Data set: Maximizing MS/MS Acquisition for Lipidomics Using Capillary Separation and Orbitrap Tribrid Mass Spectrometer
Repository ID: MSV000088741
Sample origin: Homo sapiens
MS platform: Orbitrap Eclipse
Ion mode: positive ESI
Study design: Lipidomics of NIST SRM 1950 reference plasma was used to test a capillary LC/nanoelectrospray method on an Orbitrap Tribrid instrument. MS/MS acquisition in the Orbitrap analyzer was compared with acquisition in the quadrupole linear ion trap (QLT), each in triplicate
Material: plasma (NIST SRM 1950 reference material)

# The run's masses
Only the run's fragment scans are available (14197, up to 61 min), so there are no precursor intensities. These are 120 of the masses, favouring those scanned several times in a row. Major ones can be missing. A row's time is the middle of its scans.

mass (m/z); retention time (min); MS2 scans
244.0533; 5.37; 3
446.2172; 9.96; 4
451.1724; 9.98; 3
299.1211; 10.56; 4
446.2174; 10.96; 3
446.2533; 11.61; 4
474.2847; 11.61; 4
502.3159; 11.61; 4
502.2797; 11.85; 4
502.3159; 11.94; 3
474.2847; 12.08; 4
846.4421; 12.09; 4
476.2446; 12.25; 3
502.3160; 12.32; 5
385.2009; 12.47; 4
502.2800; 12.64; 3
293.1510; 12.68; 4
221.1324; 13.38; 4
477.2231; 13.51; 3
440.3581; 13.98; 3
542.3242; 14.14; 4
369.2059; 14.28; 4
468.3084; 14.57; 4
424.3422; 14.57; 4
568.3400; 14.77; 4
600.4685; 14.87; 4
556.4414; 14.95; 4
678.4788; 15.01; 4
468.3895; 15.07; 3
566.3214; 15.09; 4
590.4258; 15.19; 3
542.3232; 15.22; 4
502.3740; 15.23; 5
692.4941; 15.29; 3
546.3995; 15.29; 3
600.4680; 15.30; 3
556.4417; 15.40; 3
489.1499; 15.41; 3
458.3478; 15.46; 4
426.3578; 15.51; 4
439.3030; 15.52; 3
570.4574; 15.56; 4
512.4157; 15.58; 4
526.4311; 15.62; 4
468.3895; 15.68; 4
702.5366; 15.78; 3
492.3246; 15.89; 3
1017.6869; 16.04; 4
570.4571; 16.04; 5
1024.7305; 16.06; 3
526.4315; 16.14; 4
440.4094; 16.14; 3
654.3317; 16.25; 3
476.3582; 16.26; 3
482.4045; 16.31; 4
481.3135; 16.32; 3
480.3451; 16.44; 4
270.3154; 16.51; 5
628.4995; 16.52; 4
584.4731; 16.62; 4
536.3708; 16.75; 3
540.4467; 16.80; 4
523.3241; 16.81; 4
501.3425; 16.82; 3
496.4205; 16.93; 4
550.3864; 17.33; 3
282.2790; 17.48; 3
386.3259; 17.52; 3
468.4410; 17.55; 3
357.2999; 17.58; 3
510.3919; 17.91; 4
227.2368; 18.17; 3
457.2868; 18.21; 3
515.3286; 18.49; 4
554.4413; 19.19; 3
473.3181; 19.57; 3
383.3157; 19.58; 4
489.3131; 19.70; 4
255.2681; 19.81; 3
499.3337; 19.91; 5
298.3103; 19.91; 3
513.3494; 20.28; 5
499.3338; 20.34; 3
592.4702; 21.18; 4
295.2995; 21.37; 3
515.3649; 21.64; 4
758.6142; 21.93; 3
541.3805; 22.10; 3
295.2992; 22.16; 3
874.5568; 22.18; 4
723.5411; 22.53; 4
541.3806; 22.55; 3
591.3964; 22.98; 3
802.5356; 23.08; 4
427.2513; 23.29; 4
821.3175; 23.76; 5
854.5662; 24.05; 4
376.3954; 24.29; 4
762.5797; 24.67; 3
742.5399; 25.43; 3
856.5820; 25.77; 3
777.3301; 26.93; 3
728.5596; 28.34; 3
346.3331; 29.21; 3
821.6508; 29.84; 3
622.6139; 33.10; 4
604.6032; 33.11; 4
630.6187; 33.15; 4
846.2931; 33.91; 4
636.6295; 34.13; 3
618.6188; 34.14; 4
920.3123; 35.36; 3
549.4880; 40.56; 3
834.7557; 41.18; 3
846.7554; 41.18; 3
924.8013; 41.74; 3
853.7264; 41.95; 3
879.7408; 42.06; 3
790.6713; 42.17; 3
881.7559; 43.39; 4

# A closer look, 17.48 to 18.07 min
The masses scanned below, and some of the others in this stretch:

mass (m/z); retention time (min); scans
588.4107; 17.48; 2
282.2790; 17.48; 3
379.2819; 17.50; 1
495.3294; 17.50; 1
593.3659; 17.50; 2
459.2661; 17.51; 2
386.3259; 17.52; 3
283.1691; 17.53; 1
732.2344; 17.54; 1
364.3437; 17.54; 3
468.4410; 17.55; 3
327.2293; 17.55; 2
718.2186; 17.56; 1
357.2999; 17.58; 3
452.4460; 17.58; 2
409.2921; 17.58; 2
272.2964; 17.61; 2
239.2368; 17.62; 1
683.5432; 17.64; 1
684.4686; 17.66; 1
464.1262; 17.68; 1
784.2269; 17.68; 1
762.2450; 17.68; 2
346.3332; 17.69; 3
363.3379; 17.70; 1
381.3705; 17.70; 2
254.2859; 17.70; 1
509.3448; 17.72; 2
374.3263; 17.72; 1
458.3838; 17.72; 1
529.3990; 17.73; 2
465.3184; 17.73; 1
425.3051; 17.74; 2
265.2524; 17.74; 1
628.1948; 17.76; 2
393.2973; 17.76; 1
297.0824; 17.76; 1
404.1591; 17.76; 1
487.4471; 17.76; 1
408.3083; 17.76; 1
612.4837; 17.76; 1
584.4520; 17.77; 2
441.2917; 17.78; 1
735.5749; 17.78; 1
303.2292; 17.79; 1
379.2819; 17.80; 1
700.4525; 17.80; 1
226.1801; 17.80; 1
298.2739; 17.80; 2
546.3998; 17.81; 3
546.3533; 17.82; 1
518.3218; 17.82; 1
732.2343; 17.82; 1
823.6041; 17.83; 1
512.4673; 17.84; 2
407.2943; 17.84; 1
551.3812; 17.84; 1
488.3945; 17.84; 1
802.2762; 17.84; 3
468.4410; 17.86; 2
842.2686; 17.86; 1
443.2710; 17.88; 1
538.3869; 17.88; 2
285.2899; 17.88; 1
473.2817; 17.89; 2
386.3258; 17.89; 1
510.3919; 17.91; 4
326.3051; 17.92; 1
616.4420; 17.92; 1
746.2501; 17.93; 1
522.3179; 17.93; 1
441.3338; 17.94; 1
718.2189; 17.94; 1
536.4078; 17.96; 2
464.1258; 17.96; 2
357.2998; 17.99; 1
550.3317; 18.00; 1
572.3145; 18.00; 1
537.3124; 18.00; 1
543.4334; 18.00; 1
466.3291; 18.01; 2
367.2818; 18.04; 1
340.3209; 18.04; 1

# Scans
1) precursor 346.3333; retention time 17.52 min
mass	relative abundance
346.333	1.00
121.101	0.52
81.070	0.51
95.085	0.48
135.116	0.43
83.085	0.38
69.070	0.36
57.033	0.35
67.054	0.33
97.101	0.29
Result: Small ions: 135.116 C10H15+, 121.101 C9H13+, 95.085 C7H11+, 83.085 C6H11+, 81.070 C6H9+. No formula scored well. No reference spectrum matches.

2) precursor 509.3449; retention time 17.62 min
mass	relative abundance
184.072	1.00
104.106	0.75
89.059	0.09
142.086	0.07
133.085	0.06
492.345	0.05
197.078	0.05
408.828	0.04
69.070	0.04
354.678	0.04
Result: Small ions: 142.086 C7H12NO2+, 133.085 C6H13O3+, 104.106 C5H14NO+, 89.059 C4H9O2+. No formula scored well. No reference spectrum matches.

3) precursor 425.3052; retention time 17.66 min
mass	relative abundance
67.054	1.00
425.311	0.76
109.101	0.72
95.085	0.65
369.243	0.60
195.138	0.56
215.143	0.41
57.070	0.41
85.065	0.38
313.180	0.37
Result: Small ions: 109.101 C8H13+, 95.085 C7H11+, 85.065 C5H9O+, 67.054 C5H7+, 57.070 C4H9+. Tentative formulas, best first: C28H41O3+, score 0.90. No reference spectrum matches.

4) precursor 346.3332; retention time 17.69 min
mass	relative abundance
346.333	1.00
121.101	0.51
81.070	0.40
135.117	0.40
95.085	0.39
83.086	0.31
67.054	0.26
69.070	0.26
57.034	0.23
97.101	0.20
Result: Small ions: 135.117 C10H15+, 121.101 C9H13+, 95.085 C7H11+, 83.086 C6H11+, 81.070 C6H9+. No formula scored well. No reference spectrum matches.

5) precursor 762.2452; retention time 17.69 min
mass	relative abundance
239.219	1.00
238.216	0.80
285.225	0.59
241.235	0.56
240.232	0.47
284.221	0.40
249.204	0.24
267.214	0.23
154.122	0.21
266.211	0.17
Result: Small ions: 154.122 C9H16NO+. No formula scored well. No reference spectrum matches.

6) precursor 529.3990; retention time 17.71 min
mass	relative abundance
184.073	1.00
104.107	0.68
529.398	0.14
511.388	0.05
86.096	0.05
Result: Small ions: 104.107 C5H14NO+. Tentative formulas, best first: C25H58N2O7P+, score 0.10. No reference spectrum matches.

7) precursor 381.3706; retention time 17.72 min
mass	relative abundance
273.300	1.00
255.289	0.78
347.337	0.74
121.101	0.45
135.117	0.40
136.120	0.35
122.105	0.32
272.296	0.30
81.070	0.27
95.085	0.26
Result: Small ions: 135.117 C10H15+, 121.101 C9H13+, 95.085 C7H11+, 81.070 C6H9+. No formula scored well. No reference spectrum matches.

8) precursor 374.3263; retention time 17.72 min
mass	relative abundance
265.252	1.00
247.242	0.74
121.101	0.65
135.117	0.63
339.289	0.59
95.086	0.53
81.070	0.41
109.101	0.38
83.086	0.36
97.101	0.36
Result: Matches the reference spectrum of MG 18:1: C21H40O4, ion [M+NH4]+. Compound class: monoacylglycerol.

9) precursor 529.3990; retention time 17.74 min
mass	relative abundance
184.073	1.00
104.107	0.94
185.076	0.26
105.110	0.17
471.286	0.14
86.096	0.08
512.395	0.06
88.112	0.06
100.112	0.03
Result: Small ions: 104.107 C5H14NO+, 88.112 C5H14N+, 86.096 C5H12N+. Tentative formulas, best first: C25H58N2O7P+, score 0.08. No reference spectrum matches.

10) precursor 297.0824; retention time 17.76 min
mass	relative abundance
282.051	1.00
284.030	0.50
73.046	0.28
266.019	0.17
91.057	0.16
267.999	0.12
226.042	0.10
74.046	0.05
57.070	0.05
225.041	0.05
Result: Reads as metal adduct ion. Estimated probability 0.81.

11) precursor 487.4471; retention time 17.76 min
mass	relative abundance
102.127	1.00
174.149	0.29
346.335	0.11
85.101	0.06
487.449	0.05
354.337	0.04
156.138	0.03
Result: Small ions: 174.149 C9H20NO2+, 102.127 C6H16N+, 85.101 C6H13+. Tentative formulas, best first: C28H59N2O4+, score 0.87. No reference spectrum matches.

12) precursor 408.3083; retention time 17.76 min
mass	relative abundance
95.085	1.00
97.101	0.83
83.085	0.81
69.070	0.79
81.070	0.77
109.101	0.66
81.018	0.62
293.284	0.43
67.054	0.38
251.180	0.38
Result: Small ions: 97.101 C7H13+, 95.085 C7H11+, 83.085 C6H11+, 81.070 C6H9+, 69.070 C5H9+. No formula scored well. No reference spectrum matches.

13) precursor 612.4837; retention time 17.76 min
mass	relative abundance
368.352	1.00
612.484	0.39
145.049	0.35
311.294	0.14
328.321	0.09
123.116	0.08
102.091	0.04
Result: Ion formula probably C35H66NO7+. Estimated probability 0.62.
Possible structures for C35H65NO7 [M+H]+ (probability): CCCCCCCCCCCCCCCCCC(=O)OCCN1C(C)(C)CC(OC(=O)CCC(=O)OCCO)CC1(C)C (in silico): 0.20; something else: 0.80

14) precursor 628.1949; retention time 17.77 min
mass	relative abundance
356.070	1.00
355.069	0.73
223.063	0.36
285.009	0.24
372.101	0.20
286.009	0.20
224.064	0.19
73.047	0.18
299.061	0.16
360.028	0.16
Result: Reads as siloxane background ion. Estimated probability 0.95.

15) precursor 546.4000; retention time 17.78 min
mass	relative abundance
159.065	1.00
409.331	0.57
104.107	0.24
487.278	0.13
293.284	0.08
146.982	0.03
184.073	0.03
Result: Small ions: 159.065 C7H11O4+, 104.107 C5H14NO+. Tentative formulas, best first: C29H56NO8+, score 0.81. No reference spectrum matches.

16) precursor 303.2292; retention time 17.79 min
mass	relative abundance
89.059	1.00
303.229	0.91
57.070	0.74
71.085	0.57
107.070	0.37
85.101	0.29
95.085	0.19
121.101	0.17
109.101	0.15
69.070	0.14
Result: Likely formula C18H32O2 ([M+Na]+, ion C18H32NaO2+). Another ion of the same compound would help confirm this. Estimated probability 0.75.

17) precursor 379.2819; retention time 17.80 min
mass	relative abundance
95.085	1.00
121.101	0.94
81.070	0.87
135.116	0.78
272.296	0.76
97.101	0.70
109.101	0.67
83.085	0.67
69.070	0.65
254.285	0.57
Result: Comes out with scan 8, and together they fit one molecule, C21H40O4, as [M+NH4]+ there and [M+Na]+ here. Likely the lipid MG 18:1 (C21H40O4, [M+Na]+). Another ion of the same compound would help confirm this. Estimated probability 0.84.

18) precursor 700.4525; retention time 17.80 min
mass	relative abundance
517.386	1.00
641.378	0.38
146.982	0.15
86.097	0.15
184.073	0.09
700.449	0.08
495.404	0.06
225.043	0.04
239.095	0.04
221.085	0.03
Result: Losses from the precursor: C3H9N to 641.378. Likely the lipid PC 27:1;O (C35H68NO9P, [M+Na]+). Estimated probability 0.85.

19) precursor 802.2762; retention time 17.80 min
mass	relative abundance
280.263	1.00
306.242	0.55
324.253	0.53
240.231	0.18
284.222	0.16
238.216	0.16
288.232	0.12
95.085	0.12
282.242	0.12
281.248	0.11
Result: Small ions: 95.085 C7H11+. No formula scored well. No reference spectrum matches.

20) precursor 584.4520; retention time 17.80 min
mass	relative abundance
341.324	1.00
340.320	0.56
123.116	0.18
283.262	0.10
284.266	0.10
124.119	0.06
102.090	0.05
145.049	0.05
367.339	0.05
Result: Composition C33H62NO7+; not identified further. A better scan would help confirm this.

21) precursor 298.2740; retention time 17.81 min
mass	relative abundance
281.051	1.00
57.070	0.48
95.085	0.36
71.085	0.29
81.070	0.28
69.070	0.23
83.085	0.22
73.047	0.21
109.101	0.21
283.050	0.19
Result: Elutes with scan 16, and together they fit one molecule, C18H32O2, as [M+Na]+ there and [M+NH4]+ here. So this ion is probably C18H36NO2+.

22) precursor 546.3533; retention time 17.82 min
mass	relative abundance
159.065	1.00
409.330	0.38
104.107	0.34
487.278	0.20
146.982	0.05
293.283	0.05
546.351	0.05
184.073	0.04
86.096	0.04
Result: Losses from the precursor: C3H9N to 487.278. Tentatively the lipid LPC 18:0 or its isomer PC O-18:0 (C26H54NO7P, [M+Na]+). Estimated probability 0.57.

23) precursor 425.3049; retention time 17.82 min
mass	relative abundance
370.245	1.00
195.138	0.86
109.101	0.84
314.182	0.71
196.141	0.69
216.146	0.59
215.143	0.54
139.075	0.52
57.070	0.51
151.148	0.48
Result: Ion formula probably C28H41O3+. A better scan would help confirm this. Estimated probability 0.88.

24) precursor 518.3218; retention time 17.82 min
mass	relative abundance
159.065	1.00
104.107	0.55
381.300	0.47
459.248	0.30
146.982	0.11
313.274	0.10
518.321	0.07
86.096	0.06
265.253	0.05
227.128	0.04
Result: Losses from the precursor: C3H9N to 459.248. Likely the lipid LPC 16:0 (C24H50NO7P, [M+Na]+). Estimated probability 0.75.

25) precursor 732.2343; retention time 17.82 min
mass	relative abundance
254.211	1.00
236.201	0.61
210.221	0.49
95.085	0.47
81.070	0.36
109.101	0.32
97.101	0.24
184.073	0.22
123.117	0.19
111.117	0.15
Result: The ion is best explained as C31H42NO19+.

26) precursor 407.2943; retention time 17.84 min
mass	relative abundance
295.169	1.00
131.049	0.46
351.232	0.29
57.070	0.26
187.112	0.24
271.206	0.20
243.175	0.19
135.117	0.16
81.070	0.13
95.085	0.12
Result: Ion formula probably C28H39O2+. Another ion of the same compound would help confirm this. Estimated probability 0.69.

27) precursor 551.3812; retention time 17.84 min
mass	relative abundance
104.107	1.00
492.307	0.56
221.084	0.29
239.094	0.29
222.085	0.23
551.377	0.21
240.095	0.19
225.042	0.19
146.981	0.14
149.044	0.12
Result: Losses from the precursor: C3H9N to 492.307. Small ions: 149.044 C5H9O5+, 104.107 C5H14NO+. No formula scored well. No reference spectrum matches.

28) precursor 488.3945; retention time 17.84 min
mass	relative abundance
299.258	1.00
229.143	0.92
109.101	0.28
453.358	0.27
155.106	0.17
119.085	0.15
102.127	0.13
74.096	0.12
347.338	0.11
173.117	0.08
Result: Ion formula probably C27H54NO6+.

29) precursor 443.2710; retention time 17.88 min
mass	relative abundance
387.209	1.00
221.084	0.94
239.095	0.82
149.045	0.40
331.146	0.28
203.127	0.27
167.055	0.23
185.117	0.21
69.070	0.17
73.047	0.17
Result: Small ions: 69.070 C5H9+. No formula scored well. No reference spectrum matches.

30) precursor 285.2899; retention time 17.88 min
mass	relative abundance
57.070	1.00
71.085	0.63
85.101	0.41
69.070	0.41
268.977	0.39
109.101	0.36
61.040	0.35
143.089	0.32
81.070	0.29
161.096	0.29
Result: Small ions: 85.101 C6H13+, 81.070 C6H9+, 71.085 C5H11+, 69.070 C5H9+, 57.070 C4H9+. Tentative formulas, best first: C17H37N2O+, score 0.36. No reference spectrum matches.

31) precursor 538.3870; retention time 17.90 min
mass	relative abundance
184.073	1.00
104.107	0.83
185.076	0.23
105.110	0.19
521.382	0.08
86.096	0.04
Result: Level 3: LPC 19:0 | C27H56NO7P | [M+H]+.

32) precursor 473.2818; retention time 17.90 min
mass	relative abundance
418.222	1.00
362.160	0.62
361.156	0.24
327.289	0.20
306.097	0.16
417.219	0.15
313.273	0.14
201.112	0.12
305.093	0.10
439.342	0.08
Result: Losses from the precursor: C4H8 to 417.219. Composition C28H42O4P+; not identified further. A better scan would help confirm this. Much of the strong signal is not assigned to this ion.

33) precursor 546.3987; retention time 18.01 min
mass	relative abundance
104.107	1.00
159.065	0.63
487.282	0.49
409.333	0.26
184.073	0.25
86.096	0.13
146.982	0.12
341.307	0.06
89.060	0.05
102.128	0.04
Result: Small ions: 159.065 C7H11O4+, 104.107 C5H14NO+, 86.096 C5H12N+. No formula scored well. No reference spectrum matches.

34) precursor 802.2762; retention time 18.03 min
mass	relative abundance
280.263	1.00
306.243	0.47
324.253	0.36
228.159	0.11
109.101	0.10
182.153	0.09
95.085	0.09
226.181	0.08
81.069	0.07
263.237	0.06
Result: Small ions: 109.101 C8H13+, 95.085 C7H11+, 81.069 C6H9+. No formula scored well. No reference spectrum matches.

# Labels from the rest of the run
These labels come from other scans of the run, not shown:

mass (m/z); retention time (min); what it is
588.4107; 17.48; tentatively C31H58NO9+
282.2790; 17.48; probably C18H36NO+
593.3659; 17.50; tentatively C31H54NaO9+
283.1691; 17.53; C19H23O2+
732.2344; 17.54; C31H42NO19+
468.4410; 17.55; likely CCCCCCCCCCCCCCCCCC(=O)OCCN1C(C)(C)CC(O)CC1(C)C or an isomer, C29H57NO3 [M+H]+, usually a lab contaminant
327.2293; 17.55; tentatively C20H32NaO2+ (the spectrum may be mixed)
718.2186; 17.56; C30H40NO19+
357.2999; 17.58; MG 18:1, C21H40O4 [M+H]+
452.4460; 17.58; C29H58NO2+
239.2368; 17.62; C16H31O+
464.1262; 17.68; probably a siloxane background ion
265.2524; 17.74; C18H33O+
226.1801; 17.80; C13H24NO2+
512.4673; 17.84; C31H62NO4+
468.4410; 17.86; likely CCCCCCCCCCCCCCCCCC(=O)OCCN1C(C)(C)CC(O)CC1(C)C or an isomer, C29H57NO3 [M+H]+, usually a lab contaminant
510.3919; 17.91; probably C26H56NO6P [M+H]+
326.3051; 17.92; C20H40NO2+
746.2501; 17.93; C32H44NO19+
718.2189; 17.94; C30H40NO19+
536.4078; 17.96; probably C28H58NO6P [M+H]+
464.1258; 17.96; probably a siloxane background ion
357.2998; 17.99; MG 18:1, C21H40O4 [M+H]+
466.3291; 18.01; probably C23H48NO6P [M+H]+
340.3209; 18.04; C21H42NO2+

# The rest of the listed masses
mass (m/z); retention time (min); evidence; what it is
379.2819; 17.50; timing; probably [M+Na]+ of the molecule that gives 357.2999 (MG 18:1)
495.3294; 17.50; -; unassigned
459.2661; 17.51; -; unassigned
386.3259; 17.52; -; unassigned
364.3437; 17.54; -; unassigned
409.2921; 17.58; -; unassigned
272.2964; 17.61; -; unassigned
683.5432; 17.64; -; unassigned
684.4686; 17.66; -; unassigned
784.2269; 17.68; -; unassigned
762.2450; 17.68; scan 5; unassigned
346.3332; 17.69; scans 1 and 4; unassigned
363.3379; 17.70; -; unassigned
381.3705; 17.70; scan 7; unassigned
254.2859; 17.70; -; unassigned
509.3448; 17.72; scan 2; unassigned
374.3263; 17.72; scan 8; putatively MG 18:1, C21H40O4 [M+NH4]+
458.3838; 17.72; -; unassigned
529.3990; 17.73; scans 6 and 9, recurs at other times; unassigned (perhaps background, or a peak's tail)
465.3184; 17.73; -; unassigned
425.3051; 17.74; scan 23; tentatively C28H41O3+
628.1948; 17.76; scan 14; probably a siloxane background ion
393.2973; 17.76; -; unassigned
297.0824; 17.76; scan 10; probably a metal adduct ion
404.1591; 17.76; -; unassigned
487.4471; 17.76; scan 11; unassigned
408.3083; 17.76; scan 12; unassigned
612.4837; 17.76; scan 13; tentatively C35H66NO7+
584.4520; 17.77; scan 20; probably C33H62NO7+
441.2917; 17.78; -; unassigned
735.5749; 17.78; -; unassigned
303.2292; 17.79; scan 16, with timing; probably [M+Na]+ of the molecule that gives 298.2739 (C18H32O2)
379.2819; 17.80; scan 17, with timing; probably [M+Na]+ of the molecule that gives 374.3263 (putatively MG 18:1)
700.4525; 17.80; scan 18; likely PC 27:1;O, C35H68NO9P [M+Na]+
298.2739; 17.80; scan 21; probably C18H32O2 [M+NH4]+
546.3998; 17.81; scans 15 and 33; unassigned
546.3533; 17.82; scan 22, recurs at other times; tentatively LPC 18:0 or its isomer PC O-18:0, C26H54NO7P [M+Na]+ (perhaps background, or a peak's tail)
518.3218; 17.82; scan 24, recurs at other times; likely LPC 16:0, C24H50NO7P [M+Na]+ (perhaps background, or a peak's tail)
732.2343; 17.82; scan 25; C31H42NO19+
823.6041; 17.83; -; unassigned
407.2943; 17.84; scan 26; tentatively C28H39O2+
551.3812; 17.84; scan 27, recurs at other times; unassigned (perhaps background, or a peak's tail)
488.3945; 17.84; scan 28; tentatively C27H54NO6+
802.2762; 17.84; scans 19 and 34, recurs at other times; unassigned (perhaps background, or a peak's tail)
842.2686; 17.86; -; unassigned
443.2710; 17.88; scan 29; unassigned
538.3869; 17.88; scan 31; LPC 19:0, C27H56NO7P [M+H]+
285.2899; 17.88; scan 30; unassigned
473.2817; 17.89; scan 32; probably C28H42O4P+ (the spectrum may be mixed)
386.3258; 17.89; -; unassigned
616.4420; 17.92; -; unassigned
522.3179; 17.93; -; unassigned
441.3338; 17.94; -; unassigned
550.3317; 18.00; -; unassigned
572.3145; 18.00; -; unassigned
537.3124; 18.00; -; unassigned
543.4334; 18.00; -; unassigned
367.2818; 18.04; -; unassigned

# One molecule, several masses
- At 17.58 min, 2 masses probably come from one molecule, MG 18:1 (C21H40O4): 357.2999 [M+H]+ and 379.2819 [M+Na]+.
- At 17.72 min, 2 masses probably come from one molecule, putatively MG 18:1 (C21H40O4): 374.3263 [M+NH4]+ and 379.2819 [M+Na]+.
- At 17.80 min, 2 masses probably come from one molecule, C18H32O2: 298.2739 [M+NH4]+ and 303.2292 [M+Na]+.